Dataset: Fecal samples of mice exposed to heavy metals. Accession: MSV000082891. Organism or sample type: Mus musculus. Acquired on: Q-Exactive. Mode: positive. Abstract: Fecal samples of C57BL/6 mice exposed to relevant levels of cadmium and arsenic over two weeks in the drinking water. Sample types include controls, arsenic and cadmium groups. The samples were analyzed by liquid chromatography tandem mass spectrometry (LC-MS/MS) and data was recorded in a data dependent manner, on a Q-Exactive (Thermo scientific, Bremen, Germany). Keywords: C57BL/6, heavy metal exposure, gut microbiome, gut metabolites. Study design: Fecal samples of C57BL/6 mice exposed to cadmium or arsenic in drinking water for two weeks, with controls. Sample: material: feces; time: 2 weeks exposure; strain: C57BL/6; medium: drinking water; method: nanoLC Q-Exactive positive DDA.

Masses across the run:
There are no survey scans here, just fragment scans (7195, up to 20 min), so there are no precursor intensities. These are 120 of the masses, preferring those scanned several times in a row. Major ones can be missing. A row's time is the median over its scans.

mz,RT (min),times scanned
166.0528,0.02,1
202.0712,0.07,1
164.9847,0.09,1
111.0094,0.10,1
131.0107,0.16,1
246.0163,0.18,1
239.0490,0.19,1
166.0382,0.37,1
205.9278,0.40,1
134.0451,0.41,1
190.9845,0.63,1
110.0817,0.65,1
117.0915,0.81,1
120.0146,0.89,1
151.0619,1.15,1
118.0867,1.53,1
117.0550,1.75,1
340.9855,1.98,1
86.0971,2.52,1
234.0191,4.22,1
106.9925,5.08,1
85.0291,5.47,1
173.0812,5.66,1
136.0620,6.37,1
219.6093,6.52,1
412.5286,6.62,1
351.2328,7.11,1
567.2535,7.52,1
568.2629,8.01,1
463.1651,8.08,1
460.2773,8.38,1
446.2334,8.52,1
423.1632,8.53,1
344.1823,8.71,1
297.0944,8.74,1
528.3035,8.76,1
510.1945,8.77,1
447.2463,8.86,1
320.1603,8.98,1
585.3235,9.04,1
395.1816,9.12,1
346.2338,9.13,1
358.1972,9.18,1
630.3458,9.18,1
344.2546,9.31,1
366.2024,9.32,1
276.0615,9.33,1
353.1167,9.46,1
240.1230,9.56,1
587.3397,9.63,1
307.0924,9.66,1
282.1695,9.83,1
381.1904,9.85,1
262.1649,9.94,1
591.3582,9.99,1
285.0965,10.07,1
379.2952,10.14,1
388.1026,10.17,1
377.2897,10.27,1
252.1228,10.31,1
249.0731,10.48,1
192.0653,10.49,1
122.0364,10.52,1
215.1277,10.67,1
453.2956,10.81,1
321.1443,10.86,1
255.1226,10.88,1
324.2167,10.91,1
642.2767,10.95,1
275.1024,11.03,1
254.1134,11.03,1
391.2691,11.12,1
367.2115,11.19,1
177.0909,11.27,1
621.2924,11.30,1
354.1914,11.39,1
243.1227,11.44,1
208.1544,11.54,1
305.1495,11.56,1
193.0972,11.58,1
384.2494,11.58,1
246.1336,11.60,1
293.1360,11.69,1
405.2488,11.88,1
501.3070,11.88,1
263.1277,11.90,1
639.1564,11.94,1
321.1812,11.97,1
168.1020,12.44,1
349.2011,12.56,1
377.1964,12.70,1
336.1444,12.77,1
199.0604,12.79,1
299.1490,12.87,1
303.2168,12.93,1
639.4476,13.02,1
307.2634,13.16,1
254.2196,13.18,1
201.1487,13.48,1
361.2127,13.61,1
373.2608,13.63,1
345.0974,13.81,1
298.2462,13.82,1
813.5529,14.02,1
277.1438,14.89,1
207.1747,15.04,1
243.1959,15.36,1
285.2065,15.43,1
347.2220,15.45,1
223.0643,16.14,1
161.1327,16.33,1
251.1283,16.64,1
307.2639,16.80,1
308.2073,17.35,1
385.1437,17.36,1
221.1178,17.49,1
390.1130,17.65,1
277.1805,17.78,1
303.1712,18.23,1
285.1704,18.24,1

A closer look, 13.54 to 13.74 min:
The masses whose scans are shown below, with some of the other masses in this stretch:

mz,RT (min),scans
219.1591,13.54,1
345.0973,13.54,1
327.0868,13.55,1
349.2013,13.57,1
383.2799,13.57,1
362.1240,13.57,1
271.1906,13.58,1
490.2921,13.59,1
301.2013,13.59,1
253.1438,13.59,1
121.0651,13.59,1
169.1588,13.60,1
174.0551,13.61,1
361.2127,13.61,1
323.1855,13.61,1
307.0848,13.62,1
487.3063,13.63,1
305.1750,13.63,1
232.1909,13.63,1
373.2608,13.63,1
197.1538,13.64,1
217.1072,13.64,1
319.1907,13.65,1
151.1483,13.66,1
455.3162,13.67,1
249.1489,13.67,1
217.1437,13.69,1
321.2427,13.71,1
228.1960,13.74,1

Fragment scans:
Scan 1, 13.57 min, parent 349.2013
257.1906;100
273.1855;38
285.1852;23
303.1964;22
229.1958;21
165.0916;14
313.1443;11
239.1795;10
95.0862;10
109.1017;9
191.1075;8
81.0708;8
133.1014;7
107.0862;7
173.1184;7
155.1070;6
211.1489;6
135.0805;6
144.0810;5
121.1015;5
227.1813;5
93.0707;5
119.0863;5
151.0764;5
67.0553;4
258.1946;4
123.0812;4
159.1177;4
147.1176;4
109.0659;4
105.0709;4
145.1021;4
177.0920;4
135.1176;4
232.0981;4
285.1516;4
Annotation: Ion formula C20H29O5+; adduct and structure open. Confidence 1.00.
Peak assignments: m/z 303.1964 C19H27O3+ (loss of CH2O2); m/z 285.1852 C19H25O2+ (loss of CH2O2 + H2O); m/z 273.1855 C18H25O2+ (loss of C2H4O3); m/z 257.1906 C18H25O+ (loss of C2H4O4); m/z 239.1795 C18H23+ (loss of C2H6O5); m/z 229.1958 C17H25+ (loss of C3H4O5); m/z 227.1813 C17H23+ (loss of C3H6O5); m/z 211.1489 C16H19+ (loss of C4H10O5); m/z 191.1075 C12H15O2+ (loss of C8H14O3); m/z 173.1184 C9H17O3+ (loss of C11H12O2); m/z 165.0916 C10H13O2+ (loss of C10H16O3); m/z 159.1177 C12H15+ (loss of C8H14O5); m/z 155.1070 C9H15O2+ (loss of C11H14O3); m/z 151.0764 C9H11O2+ (loss of C11H18O3); m/z 147.1176 C11H15+; m/z 135.0805 C9H11O+; m/z 133.1014 C10H13+; m/z 123.0812 C8H11O+; m/z 121.1015 C9H13+; m/z 119.0863 C9H11+; m/z 109.1017 C8H13+; m/z 107.0862 C8H11+; m/z 95.0862 C7H11+; m/z 93.0707 C7H9+; m/z 81.0708 C6H9+; m/z 67.0553 C5H7+

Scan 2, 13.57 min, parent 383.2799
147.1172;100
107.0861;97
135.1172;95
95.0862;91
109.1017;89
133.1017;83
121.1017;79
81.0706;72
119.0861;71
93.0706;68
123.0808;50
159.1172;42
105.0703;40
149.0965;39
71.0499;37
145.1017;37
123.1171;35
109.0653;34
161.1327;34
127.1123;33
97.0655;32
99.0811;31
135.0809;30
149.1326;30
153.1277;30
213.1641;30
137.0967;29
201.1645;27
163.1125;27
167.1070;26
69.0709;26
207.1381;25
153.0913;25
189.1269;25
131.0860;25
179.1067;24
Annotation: Ion C22H39O5+, likely [M+H]+ of C22H38O5; structure open. Confidence 0.94. Likely class: Prenol lipids.
Peak assignments: m/z 207.1381 C13H19O2+ (loss of C9H20O3); m/z 201.1645 C15H21+; m/z 179.1067 C11H15O2+; m/z 167.1070 C10H15O2+; m/z 163.1125 C11H15O+; m/z 161.1327 C12H17+; m/z 159.1172 C12H15+; m/z 153.1277 C10H17O+; m/z 153.0913 C9H13O2+; m/z 149.1326 C11H17+; m/z 149.0965 C10H13O+; m/z 147.1172 C11H15+; m/z 145.1017 C11H13+; m/z 137.0967 C9H13O+; m/z 135.1172 C10H15+; m/z 135.0809 C9H11O+; m/z 133.1017 C10H13+; m/z 131.0860 C10H11+; m/z 127.1123 C8H15O+; m/z 123.1171 C9H15+; m/z 123.0808 C8H11O+; m/z 121.1017 C9H13+; m/z 119.0861 C9H11+; m/z 109.1017 C8H13+; m/z 109.0653 C7H9O+; m/z 107.0861 C8H11+; m/z 105.0703 C8H9+; m/z 99.0811 C6H11O+; m/z 97.0655 C6H9O+; m/z 95.0862 C7H11+; m/z 93.0706 C7H9+; m/z 81.0706 C6H9+; m/z 71.0499 C4H7O+; m/z 69.0709 C5H9+

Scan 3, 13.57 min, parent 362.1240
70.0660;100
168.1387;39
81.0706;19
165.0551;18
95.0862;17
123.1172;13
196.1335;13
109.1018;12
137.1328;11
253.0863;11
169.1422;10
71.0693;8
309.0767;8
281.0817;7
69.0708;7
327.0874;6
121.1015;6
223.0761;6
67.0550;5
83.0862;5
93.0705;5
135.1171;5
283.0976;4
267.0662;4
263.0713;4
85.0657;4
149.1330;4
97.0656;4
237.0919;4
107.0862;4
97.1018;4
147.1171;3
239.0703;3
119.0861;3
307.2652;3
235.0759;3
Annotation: Ion formula C18H20NO7+; adduct and structure open. Confidence 0.99.
Peak assignments: m/z 327.0874 C18H15O6+ (loss of H2O + NH3); m/z 309.0767 C18H13O5+ (loss of 2 H2O + NH3); m/z 283.0976 C17H15O4+ (loss of CH5NO3); m/z 281.0817 C17H13O4+; m/z 267.0662 C16H11O4+; m/z 253.0863 C16H13O3+ (loss of C2H7NO4); m/z 223.0761 C15H11O2+ (loss of C3H9NO5); m/z 165.0551 C9H9O3+ (loss of C9H11NO4); m/z 135.1171 C10H15+; m/z 123.1172 C9H15+; m/z 121.1015 C9H13+; m/z 109.1018 C8H13+; m/z 95.0862 C7H11+; m/z 93.0705 C7H9+; m/z 83.0862 C6H11+; m/z 81.0706 C6H9+; m/z 69.0708 C5H9+; m/z 67.0550 C5H7+

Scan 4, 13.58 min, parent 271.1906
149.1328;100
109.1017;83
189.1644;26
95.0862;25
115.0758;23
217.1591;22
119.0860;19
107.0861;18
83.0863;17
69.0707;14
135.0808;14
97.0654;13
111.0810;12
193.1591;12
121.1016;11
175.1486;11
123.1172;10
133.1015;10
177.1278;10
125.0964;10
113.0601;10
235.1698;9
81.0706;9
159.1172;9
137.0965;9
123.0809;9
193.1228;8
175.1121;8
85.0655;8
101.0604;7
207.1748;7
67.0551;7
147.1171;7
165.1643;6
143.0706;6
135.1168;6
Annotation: Ion C15H27O4+, likely [M+H]+ of C15H26O4; structure open. Confidence 0.92.
Peak assignments: m/z 235.1698 C15H23O2+ (loss of 2 H2O); m/z 217.1591 C15H21O+ (loss of 3 H2O); m/z 207.1748 C14H23O+ (loss of CH2O2 + H2O); m/z 193.1591 C13H21O+ (loss of C2H6O3); m/z 193.1228 C12H17O2+; m/z 189.1644 C14H21+; m/z 177.1278 C12H17O+; m/z 175.1486 C13H19+; m/z 175.1121 C12H15O+; m/z 165.1643 C12H21+ (loss of C3H6O4); m/z 159.1172 C12H15+; m/z 149.1328 C11H17+ (loss of C4H10O4); m/z 147.1171 C11H15+; m/z 143.0706 C7H11O3+ (loss of C8H16O); m/z 137.0965 C9H13O+ (loss of C6H14O3); m/z 135.1168 C10H15+ (loss of C5H12O4); m/z 135.0808 C9H11O+; m/z 133.1015 C10H13+; m/z 125.0964 C8H13O+ (loss of C7H14O3); m/z 123.1172 C9H15+ (loss of C6H12O4); m/z 123.0809 C8H11O+ (loss of C7H16O3); m/z 121.1016 C9H13+ (loss of C6H14O4); m/z 119.0860 C9H11+; m/z 115.0758 C6H11O2+ (loss of C9H16O2); m/z 113.0601 C6H9O2+ (loss of C9H18O2); m/z 111.0810 C7H11O+ (loss of C8H16O3); m/z 109.1017 C8H13+ (loss of C7H14O4); m/z 107.0861 C8H11+ (loss of C7H16O4); m/z 101.0604 C5H9O2+ (loss of C10H18O2); m/z 97.0654 C6H9O+ (loss of C9H18O3); m/z 95.0862 C7H11+ (loss of C8H16O4); m/z 85.0655 C5H9O+ (loss of C10H18O3); m/z 83.0863 C6H11+ (loss of C9H16O4); m/z 81.0706 C6H9+ (loss of C9H18O4); m/z 69.0707 C5H9+; m/z 67.0551 C5H7+

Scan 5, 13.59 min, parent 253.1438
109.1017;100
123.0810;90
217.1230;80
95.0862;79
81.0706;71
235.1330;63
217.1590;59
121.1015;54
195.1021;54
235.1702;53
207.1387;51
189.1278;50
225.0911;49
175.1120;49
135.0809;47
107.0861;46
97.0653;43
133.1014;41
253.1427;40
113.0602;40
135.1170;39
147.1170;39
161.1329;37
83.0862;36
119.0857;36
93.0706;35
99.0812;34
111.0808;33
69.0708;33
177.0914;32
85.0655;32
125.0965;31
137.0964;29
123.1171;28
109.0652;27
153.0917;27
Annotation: Ion C14H21O4+, likely [M+H]+ of C14H20O4; structure open. Confidence 0.84.
Peak assignments: m/z 253.1427 precursor; m/z 235.1330 C14H19O3+ (loss of H2O); m/z 217.1230 C14H17O2+ (loss of 2 H2O); m/z 207.1387 C13H19O2+ (loss of CH2O2); m/z 195.1021 C11H15O3+ (loss of C3H6O); m/z 189.1278 C13H17O+ (loss of CH2O2 + H2O); m/z 177.0914 C11H13O2+ (loss of C3H8O2); m/z 175.1120 C12H15O+ (loss of C2H6O3); m/z 161.1329 C12H17+ (loss of C2H4O4); m/z 153.0917 C9H13O2+ (loss of C5H8O2); m/z 147.1170 C11H15+ (loss of C3H6O4); m/z 137.0964 C9H13O+ (loss of C5H8O3); m/z 135.1170 C10H15+ (loss of C4H6O4); m/z 135.0809 C9H11O+ (loss of C5H10O3); m/z 133.1014 C10H13+ (loss of C4H8O4); m/z 125.0965 C8H13O+ (loss of C6H8O3); m/z 123.1171 C9H15+ (loss of C5H6O4); m/z 123.0810 C8H11O+ (loss of C6H10O3); m/z 121.1015 C9H13+ (loss of C5H8O4); m/z 119.0857 C9H11+ (loss of C5H10O4); m/z 113.0602 C6H9O2+ (loss of C8H12O2); m/z 111.0808 C7H11O+ (loss of C7H10O3); m/z 109.1017 C8H13+ (loss of C6H8O4); m/z 109.0652 C7H9O+ (loss of C7H12O3); m/z 107.0861 C8H11+ (loss of C6H10O4); m/z 99.0812 C6H11O+ (loss of C8H10O3); m/z 97.0653 C6H9O+ (loss of C8H12O3); m/z 95.0862 C7H11+ (loss of C7H10O4); m/z 93.0706 C7H9+ (loss of C7H12O4); m/z 85.0655 C5H9O+ (loss of C9H12O3); m/z 83.0862 C6H11+ (loss of C8H10O4); m/z 81.0706 C6H9+ (loss of C8H12O4); m/z 69.0708 C5H9+ (loss of C9H12O4)

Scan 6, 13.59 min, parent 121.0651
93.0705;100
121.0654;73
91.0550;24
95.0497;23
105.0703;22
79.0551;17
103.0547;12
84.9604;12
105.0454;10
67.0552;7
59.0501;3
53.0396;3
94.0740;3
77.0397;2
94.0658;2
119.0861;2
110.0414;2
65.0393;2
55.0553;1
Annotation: Ion formula C8H9O+; adduct and structure open. Confidence 1.00. Likely class: Benzene and substituted derivatives.
Peak assignments: m/z 121.0654 precursor; m/z 103.0547 C8H7+ (loss of H2O); m/z 95.0497 C6H7O+ (loss of C2H2); m/z 93.0705 C7H9+ (loss of CO); m/z 91.0550 C7H7+ (loss of CH2O); m/z 79.0551 C6H7+ (loss of C2H2O); m/z 67.0552 C5H7+ (loss of C3H2O)

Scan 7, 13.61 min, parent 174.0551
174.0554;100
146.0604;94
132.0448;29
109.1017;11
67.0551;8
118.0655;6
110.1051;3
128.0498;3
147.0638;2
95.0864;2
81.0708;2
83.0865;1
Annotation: Ion formula C10H8NO2+; adduct and structure open. Confidence 1.00. Likely class: Indoles and derivatives.
Chance of each structure: (2-oxo-2,3-dihydro-1H-indol-3-yl)acetic acid, O=C(O)CC1C(O)=Nc2ccccc21 as [M+H-H2O]+: 0.32; 1,8b-dihydrofuro[2,3-b]indol-2-one, O=C1CC2C(=Nc3ccccc32)O1 as [M+H]+: 0.04; something else: 0.64
Peak assignments: m/z 174.0554 precursor; m/z 146.0604 C9H8NO+ (loss of CO); m/z 132.0448 C8H6NO+ (loss of C2H2O); m/z 118.0655 C8H8N+ (loss of C2O2)

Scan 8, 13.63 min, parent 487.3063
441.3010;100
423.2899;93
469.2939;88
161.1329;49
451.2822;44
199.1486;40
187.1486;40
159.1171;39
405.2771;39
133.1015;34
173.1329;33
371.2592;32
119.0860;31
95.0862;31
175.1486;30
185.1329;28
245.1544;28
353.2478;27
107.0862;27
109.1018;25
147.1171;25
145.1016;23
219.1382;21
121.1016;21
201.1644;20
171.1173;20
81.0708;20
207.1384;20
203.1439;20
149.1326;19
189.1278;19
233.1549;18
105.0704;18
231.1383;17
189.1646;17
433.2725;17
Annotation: Ion formula C29H43O6+; adduct and structure open. Confidence 1.00.
Peak assignments: m/z 441.3010 C28H41O4+ (loss of CH2O2); m/z 423.2899 C28H39O3+ (loss of CH2O2 + H2O); m/z 371.2592 C24H35O3+ (loss of C5H8O3); m/z 353.2478 C24H33O2+ (loss of C5H10O4); m/z 245.1544 C16H21O2+; m/z 233.1549 C15H21O2+; m/z 231.1383 C15H19O2+; m/z 219.1382 C14H19O2+; m/z 207.1384 C13H19O2+; m/z 203.1439 C14H19O+; m/z 201.1644 C15H21+; m/z 199.1486 C15H19+; m/z 189.1646 C14H21+; m/z 189.1278 C13H17O+; m/z 187.1486 C14H19+; m/z 185.1329 C14H17+; m/z 175.1486 C13H19+; m/z 173.1329 C13H17+; m/z 171.1173 C13H15+; m/z 161.1329 C12H17+; m/z 159.1171 C12H15+; m/z 149.1326 C11H17+; m/z 147.1171 C11H15+; m/z 145.1016 C11H13+; m/z 133.1015 C10H13+; m/z 121.1016 C9H13+; m/z 119.0860 C9H11+; m/z 109.1018 C8H13+; m/z 107.0862 C8H11+; m/z 105.0704 C8H9+; m/z 95.0862 C7H11+; m/z 81.0708 C6H9+

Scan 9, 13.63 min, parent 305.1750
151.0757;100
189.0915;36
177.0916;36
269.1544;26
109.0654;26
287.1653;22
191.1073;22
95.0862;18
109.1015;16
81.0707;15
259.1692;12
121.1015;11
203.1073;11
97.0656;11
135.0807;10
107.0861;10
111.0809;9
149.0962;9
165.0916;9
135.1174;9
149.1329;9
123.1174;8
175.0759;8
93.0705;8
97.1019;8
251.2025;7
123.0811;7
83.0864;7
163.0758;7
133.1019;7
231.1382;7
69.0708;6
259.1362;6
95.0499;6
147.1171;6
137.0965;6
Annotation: Ion formula C18H25O4+; adduct and structure open. Confidence 1.00.
Peak assignments: m/z 287.1653 C18H23O3+ (loss of H2O); m/z 269.1544 C18H21O2+ (loss of 2 H2O); m/z 259.1692 C17H23O2+ (loss of CH2O2); m/z 231.1382 C15H19O2+ (loss of C3H6O2); m/z 203.1073 C13H15O2+ (loss of C5H10O2); m/z 191.1073 C12H15O2+ (loss of C6H10O2); m/z 189.0915 C12H13O2+ (loss of C6H12O2); m/z 177.0916 C11H13O2+ (loss of C7H12O2); m/z 175.0759 C11H11O2+ (loss of C7H14O2); m/z 165.0916 C10H13O2+ (loss of C8H12O2); m/z 163.0758 C10H11O2+ (loss of C8H14O2); m/z 151.0757 C9H11O2+ (loss of C9H14O2); m/z 149.1329 C11H17+ (loss of C7H8O4); m/z 149.0962 C10H13O+ (loss of C8H12O3); m/z 147.1171 C11H15+ (loss of C7H10O4); m/z 137.0965 C9H13O+ (loss of C9H12O3); m/z 135.1174 C10H15+ (loss of C8H10O4); m/z 135.0807 C9H11O+ (loss of C9H14O3); m/z 133.1019 C10H13+ (loss of C8H12O4); m/z 123.1174 C9H15+ (loss of C9H10O4); m/z 123.0811 C8H11O+ (loss of C10H14O3); m/z 121.1015 C9H13+ (loss of C9H12O4); m/z 111.0809 C7H11O+ (loss of C11H14O3); m/z 109.1015 C8H13+ (loss of C10H12O4); m/z 109.0654 C7H9O+ (loss of C11H16O3); m/z 107.0861 C8H11+ (loss of C10H14O4); m/z 97.1019 C7H13+; m/z 97.0656 C6H9O+; m/z 95.0862 C7H11+; m/z 95.0499 C6H7O+; m/z 93.0705 C7H9+; m/z 83.0864 C6H11+; m/z 81.0707 C6H9+; m/z 69.0708 C5H9+

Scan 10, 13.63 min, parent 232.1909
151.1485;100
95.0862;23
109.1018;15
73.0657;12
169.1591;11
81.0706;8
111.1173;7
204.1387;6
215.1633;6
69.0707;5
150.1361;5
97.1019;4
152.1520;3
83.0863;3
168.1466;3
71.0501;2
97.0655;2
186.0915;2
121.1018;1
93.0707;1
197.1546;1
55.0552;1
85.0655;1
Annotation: Ion formula C12H26NO3+; adduct and structure open. Confidence 1.00.
Peak assignments: m/z 169.1591 C11H21O+ (loss of CH5NO2); m/z 151.1485 C11H19+; m/z 111.1173 C8H15+ (loss of C4H11NO3); m/z 109.1018 C8H13+; m/z 95.0862 C7H11+; m/z 81.0706 C6H9+; m/z 73.0657 C4H9O+ (loss of C8H17NO2); m/z 69.0707 C5H9+ (loss of C7H17NO3)

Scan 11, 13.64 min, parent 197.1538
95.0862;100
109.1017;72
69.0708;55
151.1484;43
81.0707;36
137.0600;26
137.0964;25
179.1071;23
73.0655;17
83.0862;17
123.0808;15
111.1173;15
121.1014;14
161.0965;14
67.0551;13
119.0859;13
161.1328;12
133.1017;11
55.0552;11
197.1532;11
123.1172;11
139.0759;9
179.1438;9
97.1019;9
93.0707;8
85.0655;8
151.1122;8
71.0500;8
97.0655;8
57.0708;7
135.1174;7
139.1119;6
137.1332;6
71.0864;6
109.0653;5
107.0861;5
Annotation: Ion formula C12H21O2+; adduct and structure open. Confidence 1.00.
Peak assignments: m/z 197.1532 precursor; m/z 179.1438 C12H19O+ (loss of H2O); m/z 161.1328 C12H17+ (loss of 2 H2O); m/z 151.1484 C11H19+ (loss of CH2O2); m/z 151.1122 C10H15O+ (loss of C2H6O); m/z 139.1119 C9H15O+ (loss of C3H6O); m/z 139.0759 C8H11O2+ (loss of C4H10); m/z 137.1332 C10H17+ (loss of C2H4O2); m/z 137.0964 C9H13O+ (loss of C3H8O); m/z 135.1174 C10H15+ (loss of C2H6O2); m/z 133.1017 C10H13+; m/z 123.1172 C9H15+ (loss of C3H6O2); m/z 123.0808 C8H11O+ (loss of C4H10O); m/z 121.1014 C9H13+ (loss of C3H8O2); m/z 119.0859 C9H11+; m/z 111.1173 C8H15+ (loss of C4H6O2); m/z 109.1017 C8H13+ (loss of C4H8O2); m/z 109.0653 C7H9O+ (loss of C5H12O); m/z 107.0861 C8H11+ (loss of C4H10O2); m/z 97.1019 C7H13+ (loss of C5H8O2); m/z 97.0655 C6H9O+ (loss of C6H12O); m/z 95.0862 C7H11+ (loss of C5H10O2); m/z 93.0707 C7H9+ (loss of C5H12O2); m/z 85.0655 C5H9O+ (loss of C7H12O); m/z 83.0862 C6H11+ (loss of C6H10O2); m/z 81.0707 C6H9+ (loss of C6H12O2); m/z 73.0655 C4H9O+ (loss of C8H12O); m/z 71.0864 C5H11+ (loss of C7H10O2); m/z 71.0500 C4H7O+ (loss of C8H14O); m/z 69.0708 C5H9+ (loss of C7H12O2); m/z 67.0551 C5H7+ (loss of C7H14O2); m/z 57.0708 C4H9+ (loss of C8H12O2); m/z 55.0552 C4H7+ (loss of C8H14O2)

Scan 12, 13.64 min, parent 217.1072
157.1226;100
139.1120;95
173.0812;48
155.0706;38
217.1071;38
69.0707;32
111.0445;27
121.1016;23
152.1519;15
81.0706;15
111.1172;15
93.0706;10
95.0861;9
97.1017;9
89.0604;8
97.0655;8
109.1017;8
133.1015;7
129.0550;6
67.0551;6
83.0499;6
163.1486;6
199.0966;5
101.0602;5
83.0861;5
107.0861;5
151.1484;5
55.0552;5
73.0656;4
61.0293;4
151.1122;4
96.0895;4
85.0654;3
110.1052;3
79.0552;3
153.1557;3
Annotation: Ion formula C10H17O5+; adduct and structure open. Confidence 0.99.
Peak assignments: m/z 217.1071 precursor; m/z 199.0966 C10H15O4+ (loss of H2O); m/z 173.0812 C8H13O4+ (loss of C2H4O); m/z 155.0706 C8H11O3+ (loss of C2H6O2); m/z 139.1120 C9H15O+ (loss of CH2O4); m/z 129.0550 C6H9O3+ (loss of C4H8O2); m/z 121.1016 C9H13+ (loss of CH4O5); m/z 111.1172 C8H15+ (loss of C2H2O5); m/z 111.0445 C6H7O2+ (loss of C4H10O3); m/z 109.1017 C8H13+ (loss of C2H4O5); m/z 107.0861 C8H11+ (loss of C2H6O5); m/z 101.0602 C5H9O2+ (loss of C5H8O3); m/z 97.1017 C7H13+ (loss of C3H4O5); m/z 97.0655 C6H9O+ (loss of C4H8O4); m/z 95.0861 C7H11+ (loss of C3H6O5); m/z 93.0706 C7H9+ (loss of C3H8O5); m/z 89.0604 C4H9O2+ (loss of C6H8O3); m/z 83.0861 C6H11+ (loss of C4H6O5); m/z 83.0499 C5H7O+ (loss of C5H10O4); m/z 81.0706 C6H9+ (loss of C4H8O5); m/z 73.0656 C4H9O+ (loss of C6H8O4); m/z 69.0707 C5H9+ (loss of C5H8O5); m/z 67.0551 C5H7+ (loss of C5H10O5); m/z 61.0293 C2H5O2+ (loss of C8H12O3); m/z 55.0552 C4H7+ (loss of C6H10O5)

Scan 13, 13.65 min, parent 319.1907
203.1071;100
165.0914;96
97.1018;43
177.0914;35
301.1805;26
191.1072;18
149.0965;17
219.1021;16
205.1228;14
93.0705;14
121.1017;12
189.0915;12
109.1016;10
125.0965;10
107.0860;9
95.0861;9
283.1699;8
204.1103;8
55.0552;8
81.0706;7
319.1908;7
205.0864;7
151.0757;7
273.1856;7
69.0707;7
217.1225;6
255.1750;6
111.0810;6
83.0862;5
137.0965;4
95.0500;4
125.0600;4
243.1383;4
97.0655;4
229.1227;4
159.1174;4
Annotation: Ion formula C19H27O4+; adduct and structure open. Confidence 1.00.
Peak assignments: m/z 319.1908 precursor; m/z 301.1805 C19H25O3+ (loss of H2O); m/z 283.1699 C19H23O2+ (loss of 2 H2O); m/z 273.1856 C18H25O2+ (loss of CH2O2); m/z 255.1750 C18H23O+ (loss of CH2O2 + H2O); m/z 243.1383 C16H19O2+ (loss of C3H8O2); m/z 219.1021 C13H15O3+ (loss of C6H12O); m/z 217.1225 C14H17O2+ (loss of C5H10O2); m/z 205.1228 C13H17O2+ (loss of C6H10O2); m/z 205.0864 C12H13O3+ (loss of C7H14O); m/z 203.1071 C13H15O2+ (loss of C6H12O2); m/z 191.1072 C12H15O2+ (loss of C7H12O2); m/z 189.0915 C12H13O2+ (loss of C7H14O2); m/z 177.0914 C11H13O2+ (loss of C8H14O2); m/z 165.0914 C10H13O2+ (loss of C9H14O2); m/z 151.0757 C9H11O2+ (loss of C10H16O2); m/z 149.0965 C10H13O+ (loss of C9H14O3); m/z 137.0965 C9H13O+ (loss of C10H14O3); m/z 125.0965 C8H13O+ (loss of C11H14O3); m/z 125.0600 C7H9O2+ (loss of C12H18O2); m/z 121.1017 C9H13+ (loss of C10H14O4); m/z 111.0810 C7H11O+; m/z 109.1016 C8H13+; m/z 107.0860 C8H11+; m/z 97.1018 C7H13+; m/z 97.0655 C6H9O+; m/z 95.0861 C7H11+; m/z 95.0500 C6H7O+; m/z 93.0705 C7H9+; m/z 83.0862 C6H11+; m/z 81.0706 C6H9+; m/z 69.0707 C5H9+; m/z 55.0552 C4H7+

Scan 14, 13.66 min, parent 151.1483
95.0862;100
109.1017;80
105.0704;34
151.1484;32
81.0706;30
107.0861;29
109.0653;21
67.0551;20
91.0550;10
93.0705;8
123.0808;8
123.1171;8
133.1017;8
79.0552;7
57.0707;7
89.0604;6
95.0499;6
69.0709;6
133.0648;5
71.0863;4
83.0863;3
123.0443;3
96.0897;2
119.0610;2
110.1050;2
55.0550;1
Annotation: Ion formula C11H19+; adduct and structure open. Confidence 1.00.
Peak assignments: m/z 151.1484 precursor; m/z 123.1171 C9H15+ (loss of C2H4); m/z 109.1017 C8H13+ (loss of C3H6); m/z 107.0861 C8H11+ (loss of C3H8); m/z 95.0862 C7H11+ (loss of C4H8); m/z 93.0705 C7H9+ (loss of C4H10); m/z 81.0706 C6H9+ (loss of C5H10); m/z 79.0552 C6H7+ (loss of C5H12); m/z 71.0863 C5H11+ (loss of C6H8); m/z 69.0709 C5H9+ (loss of C6H10); m/z 67.0551 C5H7+ (loss of C6H12); m/z 57.0707 C4H9+ (loss of C7H10)

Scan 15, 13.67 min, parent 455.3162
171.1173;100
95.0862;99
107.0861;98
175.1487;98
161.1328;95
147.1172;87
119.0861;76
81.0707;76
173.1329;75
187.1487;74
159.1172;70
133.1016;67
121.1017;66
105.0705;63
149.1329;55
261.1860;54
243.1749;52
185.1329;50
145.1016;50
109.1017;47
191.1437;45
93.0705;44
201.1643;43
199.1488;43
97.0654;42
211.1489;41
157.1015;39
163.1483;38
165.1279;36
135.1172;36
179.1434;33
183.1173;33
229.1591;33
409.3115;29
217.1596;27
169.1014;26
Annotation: Ion formula C29H43O4+; adduct and structure open. Confidence 1.00.
Peak assignments: m/z 409.3115 C28H41O2+ (loss of CH2O2); m/z 261.1860 C17H25O2+ (loss of C12H18O2); m/z 243.1749 C17H23O+; m/z 229.1591 C16H21O+; m/z 217.1596 C15H21O+; m/z 211.1489 C16H19+; m/z 201.1643 C15H21+; m/z 199.1488 C15H19+; m/z 191.1437 C13H19O+; m/z 187.1487 C14H19+; m/z 185.1329 C14H17+; m/z 183.1173 C14H15+; m/z 179.1434 C12H19O+; m/z 175.1487 C13H19+; m/z 173.1329 C13H17+; m/z 171.1173 C13H15+; m/z 169.1014 C13H13+; m/z 165.1279 C11H17O+; m/z 163.1483 C12H19+; m/z 161.1328 C12H17+; m/z 159.1172 C12H15+; m/z 157.1015 C12H13+; m/z 149.1329 C11H17+; m/z 147.1172 C11H15+; m/z 145.1016 C11H13+; m/z 135.1172 C10H15+; m/z 133.1016 C10H13+; m/z 121.1017 C9H13+; m/z 119.0861 C9H11+; m/z 109.1017 C8H13+; m/z 107.0861 C8H11+; m/z 105.0705 C8H9+; m/z 97.0654 C6H9O+; m/z 95.0862 C7H11+; m/z 93.0705 C7H9+; m/z 81.0707 C6H9+

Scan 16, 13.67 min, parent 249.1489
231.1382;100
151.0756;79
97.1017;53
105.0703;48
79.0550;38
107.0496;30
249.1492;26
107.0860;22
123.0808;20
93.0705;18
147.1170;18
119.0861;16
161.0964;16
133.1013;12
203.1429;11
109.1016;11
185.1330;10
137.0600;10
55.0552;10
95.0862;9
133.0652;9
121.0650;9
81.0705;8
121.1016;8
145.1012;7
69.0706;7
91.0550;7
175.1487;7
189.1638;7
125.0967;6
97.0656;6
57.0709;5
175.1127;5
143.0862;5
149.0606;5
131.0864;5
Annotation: Ion formula C15H21O3+; adduct and structure open. Confidence 1.00.
Peak assignments: m/z 249.1492 precursor; m/z 231.1382 C15H19O2+ (loss of H2O); m/z 203.1429 C14H19O+ (loss of CH2O2); m/z 185.1330 C14H17+ (loss of CH2O2 + H2O); m/z 175.1487 C13H19+ (loss of C2H2O3); m/z 175.1127 C12H15O+ (loss of C3H6O2); m/z 161.0964 C11H13O+ (loss of C4H8O2); m/z 151.0756 C9H11O2+ (loss of C6H10O); m/z 149.0606 C9H9O2+ (loss of C6H12O); m/z 147.1170 C11H15+ (loss of C4H6O3); m/z 145.1012 C11H13+ (loss of C4H8O3); m/z 143.0862 C11H11+ (loss of C4H10O3); m/z 137.0600 C8H9O2+ (loss of C7H12O); m/z 133.1013 C10H13+ (loss of C5H8O3); m/z 133.0652 C9H9O+ (loss of C6H12O2); m/z 131.0864 C10H11+ (loss of C5H10O3); m/z 125.0967 C8H13O+ (loss of C7H8O2); m/z 123.0808 C8H11O+ (loss of C7H10O2); m/z 121.1016 C9H13+ (loss of C6H8O3); m/z 121.0650 C8H9O+ (loss of C7H12O2); m/z 119.0861 C9H11+ (loss of C6H10O3); m/z 109.1016 C8H13+ (loss of C7H8O3); m/z 107.0860 C8H11+ (loss of C7H10O3); m/z 107.0496 C7H7O+ (loss of C8H14O2); m/z 105.0703 C8H9+ (loss of C7H12O3); m/z 97.1017 C7H13+ (loss of C8H8O3); m/z 97.0656 C6H9O+ (loss of C9H12O2); m/z 95.0862 C7H11+ (loss of C8H10O3); m/z 93.0705 C7H9+ (loss of C8H12O3); m/z 91.0550 C7H7+ (loss of C8H14O3); m/z 81.0705 C6H9+ (loss of C9H12O3); m/z 79.0550 C6H7+ (loss of C9H14O3); m/z 69.0706 C5H9+ (loss of C10H12O3); m/z 57.0709 C4H9+ (loss of C11H12O3); m/z 55.0552 C4H7+ (loss of C11H14O3)

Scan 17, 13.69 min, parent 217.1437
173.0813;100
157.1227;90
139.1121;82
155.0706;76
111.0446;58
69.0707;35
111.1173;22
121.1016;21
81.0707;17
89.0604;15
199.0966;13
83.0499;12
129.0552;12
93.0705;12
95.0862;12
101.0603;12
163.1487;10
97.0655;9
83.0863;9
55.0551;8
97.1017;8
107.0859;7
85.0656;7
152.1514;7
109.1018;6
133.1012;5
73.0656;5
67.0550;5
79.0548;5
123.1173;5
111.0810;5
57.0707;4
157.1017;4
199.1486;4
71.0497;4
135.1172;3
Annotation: Ion C11H21O4+, likely [M+H]+ of C11H20O4; structure open. Confidence 0.93.
Chance of each structure for C11H20O4 [M+H]+: Undecanedioic acid, O=C(O)CCCCCCCCCC(=O)O: 0.08; 10-Methoxy-10-oxodecanoic acid, COC(=O)CCCCCCCCC(=O)O: 0.06; something else: 0.86
Peak assignments: m/z 173.0813 C8H13O4+ (loss of C3H8); m/z 157.1227 C9H17O2+ (loss of C2H4O2); m/z 155.0706 C8H11O3+; m/z 139.1121 C9H15O+ (loss of C2H6O3); m/z 133.1012 C10H13+; m/z 129.0552 C6H9O3+ (loss of C5H12O); m/z 123.1173 C9H15+ (loss of C2H6O4); m/z 121.1016 C9H13+; m/z 111.1173 C8H15+ (loss of C3H6O4); m/z 111.0810 C7H11O+ (loss of C4H10O3); m/z 111.0446 C6H7O2+; m/z 109.1018 C8H13+ (loss of C3H8O4); m/z 107.0859 C8H11+; m/z 101.0603 C5H9O2+ (loss of C6H12O2); m/z 97.1017 C7H13+ (loss of C4H8O4); m/z 97.0655 C6H9O+ (loss of C5H12O3); m/z 95.0862 C7H11+ (loss of C4H10O4); m/z 93.0705 C7H9+; m/z 89.0604 C4H9O2+ (loss of C7H12O2); m/z 85.0656 C5H9O+ (loss of C6H12O3); m/z 83.0863 C6H11+ (loss of C5H10O4); m/z 83.0499 C5H7O+ (loss of C6H14O3); m/z 81.0707 C6H9+ (loss of C5H12O4); m/z 79.0548 C6H7+; m/z 73.0656 C4H9O+ (loss of C7H12O3); m/z 69.0707 C5H9+ (loss of C6H12O4); m/z 67.0550 C5H7+ (loss of C6H14O4); m/z 57.0707 C4H9+ (loss of C7H12O4); m/z 55.0551 C4H7+ (loss of C7H14O4)

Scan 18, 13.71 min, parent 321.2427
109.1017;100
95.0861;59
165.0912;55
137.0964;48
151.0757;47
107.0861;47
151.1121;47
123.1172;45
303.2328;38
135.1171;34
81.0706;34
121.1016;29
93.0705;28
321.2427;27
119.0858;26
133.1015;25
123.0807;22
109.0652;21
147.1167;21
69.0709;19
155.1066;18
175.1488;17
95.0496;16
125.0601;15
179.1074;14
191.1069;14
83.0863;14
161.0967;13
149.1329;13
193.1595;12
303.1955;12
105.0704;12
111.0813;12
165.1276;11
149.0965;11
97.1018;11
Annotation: Ion formula C20H33O3+; adduct and structure open. Confidence 1.00.
Peak assignments: m/z 321.2427 precursor; m/z 303.2328 C20H31O2+ (loss of H2O); m/z 193.1595 C13H21O+ (loss of C7H12O2); m/z 191.1069 C12H15O2+ (loss of C8H18O); m/z 179.1074 C11H15O2+ (loss of C9H18O); m/z 175.1488 C13H19+ (loss of C7H14O3); m/z 165.1276 C11H17O+ (loss of C9H16O2); m/z 165.0912 C10H13O2+ (loss of C10H20O); m/z 161.0967 C11H13O+ (loss of C9H20O2); m/z 155.1066 C9H15O2+ (loss of C11H18O); m/z 151.1121 C10H15O+ (loss of C10H18O2); m/z 151.0757 C9H11O2+ (loss of C11H22O); m/z 149.1329 C11H17+ (loss of C9H16O3); m/z 149.0965 C10H13O+ (loss of C10H20O2); m/z 147.1167 C11H15+ (loss of C9H18O3); m/z 137.0964 C9H13O+ (loss of C11H20O2); m/z 135.1171 C10H15+ (loss of C10H18O3); m/z 133.1015 C10H13+ (loss of C10H20O3); m/z 125.0601 C7H9O2+ (loss of C13H24O); m/z 123.1172 C9H15+ (loss of C11H18O3); m/z 123.0807 C8H11O+ (loss of C12H22O2); m/z 121.1016 C9H13+; m/z 119.0858 C9H11+; m/z 111.0813 C7H11O+; m/z 109.1017 C8H13+; m/z 109.0652 C7H9O+; m/z 107.0861 C8H11+; m/z 105.0704 C8H9+; m/z 97.1018 C7H13+; m/z 95.0861 C7H11+; m/z 95.0496 C6H7O+; m/z 93.0705 C7H9+; m/z 83.0863 C6H11+; m/z 81.0706 C6H9+; m/z 69.0709 C5H9+

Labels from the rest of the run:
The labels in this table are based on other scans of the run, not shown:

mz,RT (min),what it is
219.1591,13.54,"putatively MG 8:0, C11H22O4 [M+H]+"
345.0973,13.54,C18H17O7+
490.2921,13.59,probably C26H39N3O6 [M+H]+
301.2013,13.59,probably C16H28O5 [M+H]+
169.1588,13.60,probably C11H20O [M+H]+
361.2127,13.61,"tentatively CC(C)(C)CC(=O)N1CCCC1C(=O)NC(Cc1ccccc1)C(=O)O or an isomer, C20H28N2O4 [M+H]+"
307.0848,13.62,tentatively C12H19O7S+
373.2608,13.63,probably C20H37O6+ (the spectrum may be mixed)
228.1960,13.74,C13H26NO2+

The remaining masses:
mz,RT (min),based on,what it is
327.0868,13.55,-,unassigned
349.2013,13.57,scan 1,C20H29O5+
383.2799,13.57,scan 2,probably C22H38O5 [M+H]+
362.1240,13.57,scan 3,C18H20NO7+
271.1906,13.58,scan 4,probably C15H26O4 [M+H]+
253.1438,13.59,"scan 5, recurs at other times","probably C14H20O4 [M+H]+ (perhaps background, or a peak's tail)"
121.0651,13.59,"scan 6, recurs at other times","C8H9O+ (perhaps background, or a peak's tail)"
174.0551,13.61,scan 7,C10H8NO2+
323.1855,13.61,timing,probably [M+Na]+ of the molecule that gives 301.2013 (C16H28O5)
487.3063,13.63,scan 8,C29H43O6+
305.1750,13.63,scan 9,C18H25O4+
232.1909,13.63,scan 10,C12H26NO3+
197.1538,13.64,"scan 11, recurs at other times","C12H21O2+ (perhaps background, or a peak's tail)"
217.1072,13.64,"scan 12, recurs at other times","C10H17O5+ (perhaps background, or a peak's tail)"
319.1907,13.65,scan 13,C19H27O4+
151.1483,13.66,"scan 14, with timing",probably [M+H-H2O]+ of the molecule that gives 169.1588 (C11H20O)
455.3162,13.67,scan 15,C29H43O4+
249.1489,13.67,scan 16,C15H21O3+
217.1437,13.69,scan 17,probably C11H20O4 [M+H]+
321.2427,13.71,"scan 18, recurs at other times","C20H33O3+ (perhaps background, or a peak's tail)"

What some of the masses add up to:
- At 13.59 min, 2 masses probably come from one molecule, C16H28O5: 301.2013 [M+H]+ and 323.1855 [M+Na]+.
- At 13.60 min, 2 masses probably come from one molecule, C11H20O: 169.1588 [M+H]+ and 151.1483 [M+H-H2O]+.